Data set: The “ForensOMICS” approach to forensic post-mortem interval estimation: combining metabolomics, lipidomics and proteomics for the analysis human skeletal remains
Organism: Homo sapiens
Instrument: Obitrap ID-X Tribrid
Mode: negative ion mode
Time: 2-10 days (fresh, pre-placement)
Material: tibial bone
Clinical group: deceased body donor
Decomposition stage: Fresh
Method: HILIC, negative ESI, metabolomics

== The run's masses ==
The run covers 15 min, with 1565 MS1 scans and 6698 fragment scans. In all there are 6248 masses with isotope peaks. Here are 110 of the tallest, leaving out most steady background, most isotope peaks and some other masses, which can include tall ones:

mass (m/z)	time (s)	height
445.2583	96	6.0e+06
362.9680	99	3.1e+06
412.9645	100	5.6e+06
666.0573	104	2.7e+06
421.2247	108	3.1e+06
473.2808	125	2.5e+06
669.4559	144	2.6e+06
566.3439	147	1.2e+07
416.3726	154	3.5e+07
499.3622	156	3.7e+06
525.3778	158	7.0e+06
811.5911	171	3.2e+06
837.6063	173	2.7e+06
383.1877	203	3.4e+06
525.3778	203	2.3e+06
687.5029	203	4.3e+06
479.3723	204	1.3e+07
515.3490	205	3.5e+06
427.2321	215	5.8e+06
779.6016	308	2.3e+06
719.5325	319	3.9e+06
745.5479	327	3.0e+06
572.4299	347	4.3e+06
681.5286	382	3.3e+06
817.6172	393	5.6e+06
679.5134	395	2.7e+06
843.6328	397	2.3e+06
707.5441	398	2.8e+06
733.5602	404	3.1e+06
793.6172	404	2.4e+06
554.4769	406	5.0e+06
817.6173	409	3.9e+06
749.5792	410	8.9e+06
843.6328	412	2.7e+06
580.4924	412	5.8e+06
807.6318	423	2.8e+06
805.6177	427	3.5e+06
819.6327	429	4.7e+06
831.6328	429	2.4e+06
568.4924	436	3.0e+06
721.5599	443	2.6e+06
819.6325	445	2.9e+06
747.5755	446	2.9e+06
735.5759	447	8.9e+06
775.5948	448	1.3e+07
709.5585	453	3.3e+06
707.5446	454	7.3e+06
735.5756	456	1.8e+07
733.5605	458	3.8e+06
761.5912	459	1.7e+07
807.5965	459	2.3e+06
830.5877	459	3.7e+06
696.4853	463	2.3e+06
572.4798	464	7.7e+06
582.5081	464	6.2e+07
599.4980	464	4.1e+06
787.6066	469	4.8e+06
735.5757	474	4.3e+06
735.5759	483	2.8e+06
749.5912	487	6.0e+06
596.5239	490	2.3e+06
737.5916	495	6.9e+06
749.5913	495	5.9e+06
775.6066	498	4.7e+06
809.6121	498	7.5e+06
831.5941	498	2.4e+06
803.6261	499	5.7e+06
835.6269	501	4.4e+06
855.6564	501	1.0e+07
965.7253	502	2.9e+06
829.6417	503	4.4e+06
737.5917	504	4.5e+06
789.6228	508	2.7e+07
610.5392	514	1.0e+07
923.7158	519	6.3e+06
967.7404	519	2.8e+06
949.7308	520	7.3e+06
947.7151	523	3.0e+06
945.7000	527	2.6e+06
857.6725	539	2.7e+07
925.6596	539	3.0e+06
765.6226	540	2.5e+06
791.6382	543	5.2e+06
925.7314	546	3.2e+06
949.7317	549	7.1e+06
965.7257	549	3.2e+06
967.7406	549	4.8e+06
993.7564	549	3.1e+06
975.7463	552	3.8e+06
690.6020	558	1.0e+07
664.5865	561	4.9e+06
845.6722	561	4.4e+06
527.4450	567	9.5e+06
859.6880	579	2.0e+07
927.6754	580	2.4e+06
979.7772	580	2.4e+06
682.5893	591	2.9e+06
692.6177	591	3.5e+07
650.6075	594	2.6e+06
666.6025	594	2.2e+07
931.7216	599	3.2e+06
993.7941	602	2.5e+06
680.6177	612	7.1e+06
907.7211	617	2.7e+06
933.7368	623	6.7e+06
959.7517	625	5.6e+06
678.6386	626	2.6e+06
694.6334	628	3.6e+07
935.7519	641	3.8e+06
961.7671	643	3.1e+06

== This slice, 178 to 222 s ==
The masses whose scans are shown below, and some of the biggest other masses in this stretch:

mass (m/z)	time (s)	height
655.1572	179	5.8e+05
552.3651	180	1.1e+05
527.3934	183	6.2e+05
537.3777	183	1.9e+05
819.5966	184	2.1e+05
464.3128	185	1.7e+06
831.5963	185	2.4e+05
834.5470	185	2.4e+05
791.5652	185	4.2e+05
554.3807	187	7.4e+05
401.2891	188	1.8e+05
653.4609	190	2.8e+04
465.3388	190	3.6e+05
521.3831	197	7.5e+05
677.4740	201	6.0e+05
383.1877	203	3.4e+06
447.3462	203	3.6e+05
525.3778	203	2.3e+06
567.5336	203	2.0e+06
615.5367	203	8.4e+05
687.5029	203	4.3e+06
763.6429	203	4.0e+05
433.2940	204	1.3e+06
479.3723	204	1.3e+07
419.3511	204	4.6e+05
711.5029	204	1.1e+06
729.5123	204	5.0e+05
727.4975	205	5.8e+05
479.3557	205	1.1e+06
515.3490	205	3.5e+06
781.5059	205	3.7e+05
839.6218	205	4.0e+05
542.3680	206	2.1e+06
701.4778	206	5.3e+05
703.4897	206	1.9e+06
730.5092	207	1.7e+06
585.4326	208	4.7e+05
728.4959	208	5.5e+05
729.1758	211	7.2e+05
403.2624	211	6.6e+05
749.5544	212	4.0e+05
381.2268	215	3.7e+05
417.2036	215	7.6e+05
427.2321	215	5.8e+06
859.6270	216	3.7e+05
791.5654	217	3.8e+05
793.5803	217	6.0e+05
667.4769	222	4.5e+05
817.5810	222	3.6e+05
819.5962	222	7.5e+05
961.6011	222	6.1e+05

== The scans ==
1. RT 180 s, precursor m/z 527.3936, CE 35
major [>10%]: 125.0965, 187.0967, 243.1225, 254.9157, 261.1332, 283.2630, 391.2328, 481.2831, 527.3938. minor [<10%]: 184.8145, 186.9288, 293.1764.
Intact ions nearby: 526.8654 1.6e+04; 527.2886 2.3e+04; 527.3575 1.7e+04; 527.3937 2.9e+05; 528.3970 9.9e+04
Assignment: Tentative composition C30H55O7-.
Annotated peaks: 125.0965 = C8H13O-; 187.0967 = C9H15O4-; 243.1225 = C12H19O5-; 261.1332 = C12H21O6-; 283.2630 = C18H35O2-; 527.3938 = C30H55O7- precursor

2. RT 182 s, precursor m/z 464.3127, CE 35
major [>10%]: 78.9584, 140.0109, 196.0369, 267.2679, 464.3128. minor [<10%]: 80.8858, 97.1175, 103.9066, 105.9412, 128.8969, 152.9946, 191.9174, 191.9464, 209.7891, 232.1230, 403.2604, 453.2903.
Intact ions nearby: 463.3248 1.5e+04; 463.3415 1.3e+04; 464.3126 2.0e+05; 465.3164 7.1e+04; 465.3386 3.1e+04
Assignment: The ion is C23H47NO6P-. Estimated probability 1.00.
Annotated peaks: 78.9584 = O3P-; 140.0109 = C2H7NO4P-; 152.9946 = C3H6O5P-; 196.0369 = C5H11NO5P-; 267.2679 = C18H35O-; 403.2604 = C21H40O5P- loss of C2H7NO; 464.3128 = C23H47NO6P- precursor

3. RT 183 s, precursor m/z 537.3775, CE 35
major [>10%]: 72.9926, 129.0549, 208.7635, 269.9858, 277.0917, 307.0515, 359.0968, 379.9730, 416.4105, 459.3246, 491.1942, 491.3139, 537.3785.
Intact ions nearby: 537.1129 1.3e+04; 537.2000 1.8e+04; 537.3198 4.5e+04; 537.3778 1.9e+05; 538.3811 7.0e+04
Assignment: No formula scored well. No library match.

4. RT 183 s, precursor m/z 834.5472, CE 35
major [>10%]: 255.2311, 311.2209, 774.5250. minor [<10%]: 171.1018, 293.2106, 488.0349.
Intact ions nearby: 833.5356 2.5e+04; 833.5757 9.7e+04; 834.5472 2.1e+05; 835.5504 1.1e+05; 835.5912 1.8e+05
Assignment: Likely the lipid PC 34:2;O2 (C42H80NO10P, [M+HCOO]-). Estimated probability 0.86.
Annotated peaks: 171.1018 = C9H15O3-; 255.2311 = C16H31O2-; 293.2106 = C18H29O3-; 311.2209 = C18H31O4-; 774.5250 = C41H77NO10P- loss of C2H4O2

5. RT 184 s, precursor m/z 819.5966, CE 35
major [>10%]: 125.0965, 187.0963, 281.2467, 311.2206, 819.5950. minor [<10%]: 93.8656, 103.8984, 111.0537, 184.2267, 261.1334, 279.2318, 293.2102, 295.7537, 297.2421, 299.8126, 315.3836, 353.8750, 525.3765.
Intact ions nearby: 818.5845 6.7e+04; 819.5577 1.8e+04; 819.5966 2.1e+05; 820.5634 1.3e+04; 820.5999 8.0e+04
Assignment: Tentative composition C48H83O10-.
Annotated peaks: 125.0965 = C8H13O-; 187.0963 = C9H15O4-; 261.1334 = C12H21O6-; 279.2318 = C18H31O2-; 281.2467 = C18H33O2-; 293.2102 = C18H29O3-; 297.2421 = C18H33O3-; 311.2206 = C18H31O4-; 525.3765 = C30H53O7-; 819.5950 = C48H83O10- precursor

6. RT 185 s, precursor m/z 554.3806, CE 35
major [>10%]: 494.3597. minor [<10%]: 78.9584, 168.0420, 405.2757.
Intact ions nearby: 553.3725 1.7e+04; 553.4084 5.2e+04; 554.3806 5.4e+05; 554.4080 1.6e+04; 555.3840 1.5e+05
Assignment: The ion is C27H57NO8P-. Estimated probability 0.98. Class: Glycerophospholipids.
Annotated peaks: 78.9584 = O3P-; 168.0420 = C4H11NO4P-; 405.2757 = C21H42O5P-; 494.3597 = C25H53NO6P- loss of C2H4O2

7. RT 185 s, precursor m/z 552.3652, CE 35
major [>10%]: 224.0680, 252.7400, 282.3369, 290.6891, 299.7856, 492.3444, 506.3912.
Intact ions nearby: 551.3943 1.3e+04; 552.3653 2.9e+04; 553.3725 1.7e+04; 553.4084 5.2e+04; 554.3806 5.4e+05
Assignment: The ion is C27H55NO8P-. Estimated probability 0.95.
Annotated peaks: 224.0680 = C7H15NO5P-; 492.3444 = C25H51NO6P- loss of C2H4O2

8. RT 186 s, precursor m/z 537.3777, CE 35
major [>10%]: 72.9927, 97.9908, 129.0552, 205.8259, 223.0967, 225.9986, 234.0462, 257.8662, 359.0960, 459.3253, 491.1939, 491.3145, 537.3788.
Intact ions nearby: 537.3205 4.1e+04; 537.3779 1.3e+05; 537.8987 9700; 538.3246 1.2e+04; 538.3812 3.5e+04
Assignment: No formula scored well. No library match.

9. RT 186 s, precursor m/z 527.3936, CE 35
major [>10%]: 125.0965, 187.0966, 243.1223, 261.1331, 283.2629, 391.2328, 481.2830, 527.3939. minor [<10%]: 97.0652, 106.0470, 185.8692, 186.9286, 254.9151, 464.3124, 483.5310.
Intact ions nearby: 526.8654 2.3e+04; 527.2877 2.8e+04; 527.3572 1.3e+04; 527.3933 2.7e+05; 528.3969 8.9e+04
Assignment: Tentative composition C30H55O7-.
Annotated peaks: 97.0652 = C6H9O-; 125.0965 = C8H13O-; 187.0966 = C9H15O4-; 243.1223 = C12H19O5-; 261.1331 = C12H21O6-; 283.2629 = C18H35O2-; 527.3939 = C30H55O7- precursor

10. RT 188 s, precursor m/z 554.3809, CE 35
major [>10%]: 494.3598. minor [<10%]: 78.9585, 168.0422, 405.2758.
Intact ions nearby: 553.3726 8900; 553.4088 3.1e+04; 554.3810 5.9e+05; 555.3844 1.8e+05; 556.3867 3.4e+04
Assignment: The ion is C27H57NO8P-. Estimated probability 0.98. Class: Glycerophospholipids.
Annotated peaks: 78.9585 = O3P-; 168.0422 = C4H11NO4P-; 405.2758 = C21H42O5P-; 494.3598 = C25H53NO6P- loss of C2H4O2

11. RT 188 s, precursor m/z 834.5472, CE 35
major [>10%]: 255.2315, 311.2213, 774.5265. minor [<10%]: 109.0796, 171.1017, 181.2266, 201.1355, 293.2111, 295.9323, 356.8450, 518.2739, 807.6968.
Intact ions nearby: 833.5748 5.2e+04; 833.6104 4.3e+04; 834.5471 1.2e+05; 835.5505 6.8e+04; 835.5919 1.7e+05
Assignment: Likely the lipid PC 34:2;O2 (C42H80NO10P, [M+HCOO]-). Estimated probability 0.86.
Annotated peaks: 171.1017 = C9H15O3-; 255.2315 = C16H31O2-; 293.2111 = C18H29O3-; 311.2213 = C18H31O4-; 774.5265 = C41H77NO10P- loss of C2H4O2

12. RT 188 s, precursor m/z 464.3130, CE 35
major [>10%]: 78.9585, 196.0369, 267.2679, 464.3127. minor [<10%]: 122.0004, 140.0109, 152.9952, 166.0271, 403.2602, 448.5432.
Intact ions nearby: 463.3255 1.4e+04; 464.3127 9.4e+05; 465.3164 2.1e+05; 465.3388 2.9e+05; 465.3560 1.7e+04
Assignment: The ion is C23H47NO6P-. Estimated probability 1.00. Class: Glycerophospholipids.
Annotated peaks: 78.9585 = O3P-; 122.0004 = C2H5NO3P-; 140.0109 = C2H7NO4P-; 152.9952 = C3H6O5P-; 166.0271 = C4H9NO4P-; 196.0369 = C5H11NO5P-; 267.2679 = C18H35O-; 403.2602 = C21H40O5P- loss of C2H7NO; 464.3127 = C23H47NO6P- precursor

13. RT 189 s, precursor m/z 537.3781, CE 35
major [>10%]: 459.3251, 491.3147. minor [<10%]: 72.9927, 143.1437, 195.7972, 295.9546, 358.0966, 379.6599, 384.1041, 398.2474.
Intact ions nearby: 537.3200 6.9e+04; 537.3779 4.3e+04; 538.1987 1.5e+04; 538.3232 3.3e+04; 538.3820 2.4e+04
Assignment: No formula scored well. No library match. The spectrum may be mixed.

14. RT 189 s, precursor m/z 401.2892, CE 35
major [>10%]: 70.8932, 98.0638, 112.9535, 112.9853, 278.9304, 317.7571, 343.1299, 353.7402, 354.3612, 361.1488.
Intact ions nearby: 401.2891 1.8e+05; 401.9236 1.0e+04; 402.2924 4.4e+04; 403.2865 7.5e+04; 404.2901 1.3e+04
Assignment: Tentative composition C22H41O6-. Some main peaks are unassigned, so the spectrum may be mixed.

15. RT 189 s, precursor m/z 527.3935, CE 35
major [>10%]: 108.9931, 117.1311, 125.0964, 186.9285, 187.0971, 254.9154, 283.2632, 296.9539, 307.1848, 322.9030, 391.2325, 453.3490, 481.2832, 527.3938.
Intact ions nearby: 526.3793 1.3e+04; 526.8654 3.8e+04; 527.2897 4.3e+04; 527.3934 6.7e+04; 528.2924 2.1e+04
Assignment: The ion is C30H55O7-. The spectrum may be mixed.

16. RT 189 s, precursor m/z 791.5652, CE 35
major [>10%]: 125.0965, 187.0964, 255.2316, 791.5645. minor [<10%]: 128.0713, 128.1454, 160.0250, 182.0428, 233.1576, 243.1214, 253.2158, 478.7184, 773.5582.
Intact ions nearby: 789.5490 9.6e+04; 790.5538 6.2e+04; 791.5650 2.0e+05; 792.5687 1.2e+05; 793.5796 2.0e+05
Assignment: Tentative composition C46H79O10-.
Annotated peaks: 125.0965 = C8H13O-; 187.0964 = C9H15O4-; 253.2158 = C16H29O2-; 255.2316 = C16H31O2-; 791.5645 = C46H79O10- precursor

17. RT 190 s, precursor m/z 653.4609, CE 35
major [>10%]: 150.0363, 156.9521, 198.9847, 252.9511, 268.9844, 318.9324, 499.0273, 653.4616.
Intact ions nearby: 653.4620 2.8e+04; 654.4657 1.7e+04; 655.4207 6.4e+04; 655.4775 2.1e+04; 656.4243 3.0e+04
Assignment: The ion is C37H65O9-. A better scan would help confirm this. Some main peaks are unassigned, so the spectrum may be mixed.

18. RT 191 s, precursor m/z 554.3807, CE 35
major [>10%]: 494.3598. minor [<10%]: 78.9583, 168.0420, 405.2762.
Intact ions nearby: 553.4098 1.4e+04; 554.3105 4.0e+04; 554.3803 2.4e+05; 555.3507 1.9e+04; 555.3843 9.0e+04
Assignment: A weak lead: LPC O-18:0, C26H56NO6P, [M+HCOO]-. Estimated probability 0.61.
Annotated peaks: 78.9583 = O3P-; 168.0420 = C4H11NO4P-; 405.2762 = C21H42O5P-; 494.3598 = C25H53NO6P- loss of C2H4O2

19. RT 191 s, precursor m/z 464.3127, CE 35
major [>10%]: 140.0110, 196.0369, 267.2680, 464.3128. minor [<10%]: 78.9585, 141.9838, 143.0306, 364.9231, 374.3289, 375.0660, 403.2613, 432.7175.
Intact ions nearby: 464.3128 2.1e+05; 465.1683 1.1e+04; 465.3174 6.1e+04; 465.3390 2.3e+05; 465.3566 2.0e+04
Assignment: The ion is C23H47NO6P-. Estimated probability 1.00.
Annotated peaks: 78.9585 = O3P-; 140.0110 = C2H7NO4P-; 196.0369 = C5H11NO5P-; 267.2680 = C18H35O-; 464.3128 = C23H47NO6P- precursor

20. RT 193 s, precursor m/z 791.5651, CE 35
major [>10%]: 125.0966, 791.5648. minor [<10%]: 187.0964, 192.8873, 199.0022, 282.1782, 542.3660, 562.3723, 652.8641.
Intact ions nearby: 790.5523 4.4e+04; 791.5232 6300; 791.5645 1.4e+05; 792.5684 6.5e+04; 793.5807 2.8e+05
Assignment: The ion is C46H79O10-. A better scan would help confirm this.

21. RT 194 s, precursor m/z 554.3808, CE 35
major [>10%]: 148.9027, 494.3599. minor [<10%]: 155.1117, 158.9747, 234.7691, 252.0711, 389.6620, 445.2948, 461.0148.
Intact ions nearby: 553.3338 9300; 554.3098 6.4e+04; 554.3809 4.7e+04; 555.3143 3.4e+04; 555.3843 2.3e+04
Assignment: A weak lead: LPC O-18:0, C26H56NO6P, [M+HCOO]-. A better scan would help confirm this. Estimated probability 0.57. The spectrum may be mixed.
Annotated peaks: 494.3599 = C25H53NO6P- loss of C2H4O2

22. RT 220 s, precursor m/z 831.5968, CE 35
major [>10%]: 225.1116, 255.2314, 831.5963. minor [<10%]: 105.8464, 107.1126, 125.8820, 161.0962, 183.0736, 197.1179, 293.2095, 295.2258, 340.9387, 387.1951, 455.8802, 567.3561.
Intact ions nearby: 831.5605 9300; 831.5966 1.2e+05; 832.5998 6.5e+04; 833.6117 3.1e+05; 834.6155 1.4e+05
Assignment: Tentative composition C47H84NaO10-. Another ion of the same compound would help confirm this. Estimated probability 0.62.
Annotated peaks: 161.0962 = C11H13O-; 197.1179 = C11H17O3-; 225.1116 = C12H17O4-; 255.2314 = C16H31O2-; 295.2258 = C18H31O3-; 387.1951 = C26H27O3-; 831.5963 = C47H84NaO10- precursor

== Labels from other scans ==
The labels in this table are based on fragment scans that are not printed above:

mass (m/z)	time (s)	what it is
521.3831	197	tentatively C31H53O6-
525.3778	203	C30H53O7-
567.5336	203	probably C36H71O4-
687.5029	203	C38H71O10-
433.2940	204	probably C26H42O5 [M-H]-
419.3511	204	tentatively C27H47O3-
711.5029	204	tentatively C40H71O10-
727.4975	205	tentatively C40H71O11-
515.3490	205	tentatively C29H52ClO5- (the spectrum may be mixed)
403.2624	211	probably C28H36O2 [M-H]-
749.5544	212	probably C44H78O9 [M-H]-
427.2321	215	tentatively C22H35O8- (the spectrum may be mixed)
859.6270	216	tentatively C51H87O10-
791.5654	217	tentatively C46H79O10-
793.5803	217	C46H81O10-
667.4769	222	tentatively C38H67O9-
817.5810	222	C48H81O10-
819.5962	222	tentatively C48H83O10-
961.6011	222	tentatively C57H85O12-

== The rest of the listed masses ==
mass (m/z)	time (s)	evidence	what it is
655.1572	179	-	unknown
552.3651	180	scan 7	C27H55NO8P-
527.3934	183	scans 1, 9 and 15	tentatively C30H55O7-
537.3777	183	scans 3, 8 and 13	unknown
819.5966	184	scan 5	tentatively C48H83O10-
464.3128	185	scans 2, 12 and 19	C23H47NO6P-
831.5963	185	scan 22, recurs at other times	tentatively C47H84NaO10- (perhaps background, or a peak's tail)
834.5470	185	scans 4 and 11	likely PC 34:2;O2, C42H80NO10P [M+HCOO]-
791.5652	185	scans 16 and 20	tentatively C46H79O10-
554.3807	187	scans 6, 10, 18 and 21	tentatively LPC O-18:0, C26H56NO6P [M+HCOO]-
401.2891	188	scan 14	tentatively C22H41O6- (the spectrum may be mixed)
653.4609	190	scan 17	probably C37H65O9- (the spectrum may be mixed)
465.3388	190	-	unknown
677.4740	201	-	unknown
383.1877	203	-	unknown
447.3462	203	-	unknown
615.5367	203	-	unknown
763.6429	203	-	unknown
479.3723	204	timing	probably [M-H]- of the molecule that gives 515.3490 (tentatively C29H52O5)
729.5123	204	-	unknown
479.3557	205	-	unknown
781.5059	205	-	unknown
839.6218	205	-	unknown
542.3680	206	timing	probably [M+NO3]- of the molecule that gives 515.3490 (tentatively C29H52O5)
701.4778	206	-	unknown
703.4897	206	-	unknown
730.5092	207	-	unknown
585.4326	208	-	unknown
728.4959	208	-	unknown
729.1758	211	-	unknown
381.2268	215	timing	probably [M-H]- of the molecule that gives 427.2321 (tentatively C21H34O6)
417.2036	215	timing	probably [M+Cl]- of the molecule that gives 427.2321 (tentatively C21H34O6)

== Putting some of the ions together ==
- At 205 s, 3 masses probably come from one molecule, C29H52O5: 515.3490 [M+Cl]-, 479.3723 [M-H]- and 542.3680 [M+NO3]-.
- At 215 s, 3 masses probably come from one molecule, C21H34O6: 427.2321 [M+HCOO]-, 381.2268 [M-H]- and 417.2036 [M+Cl]-.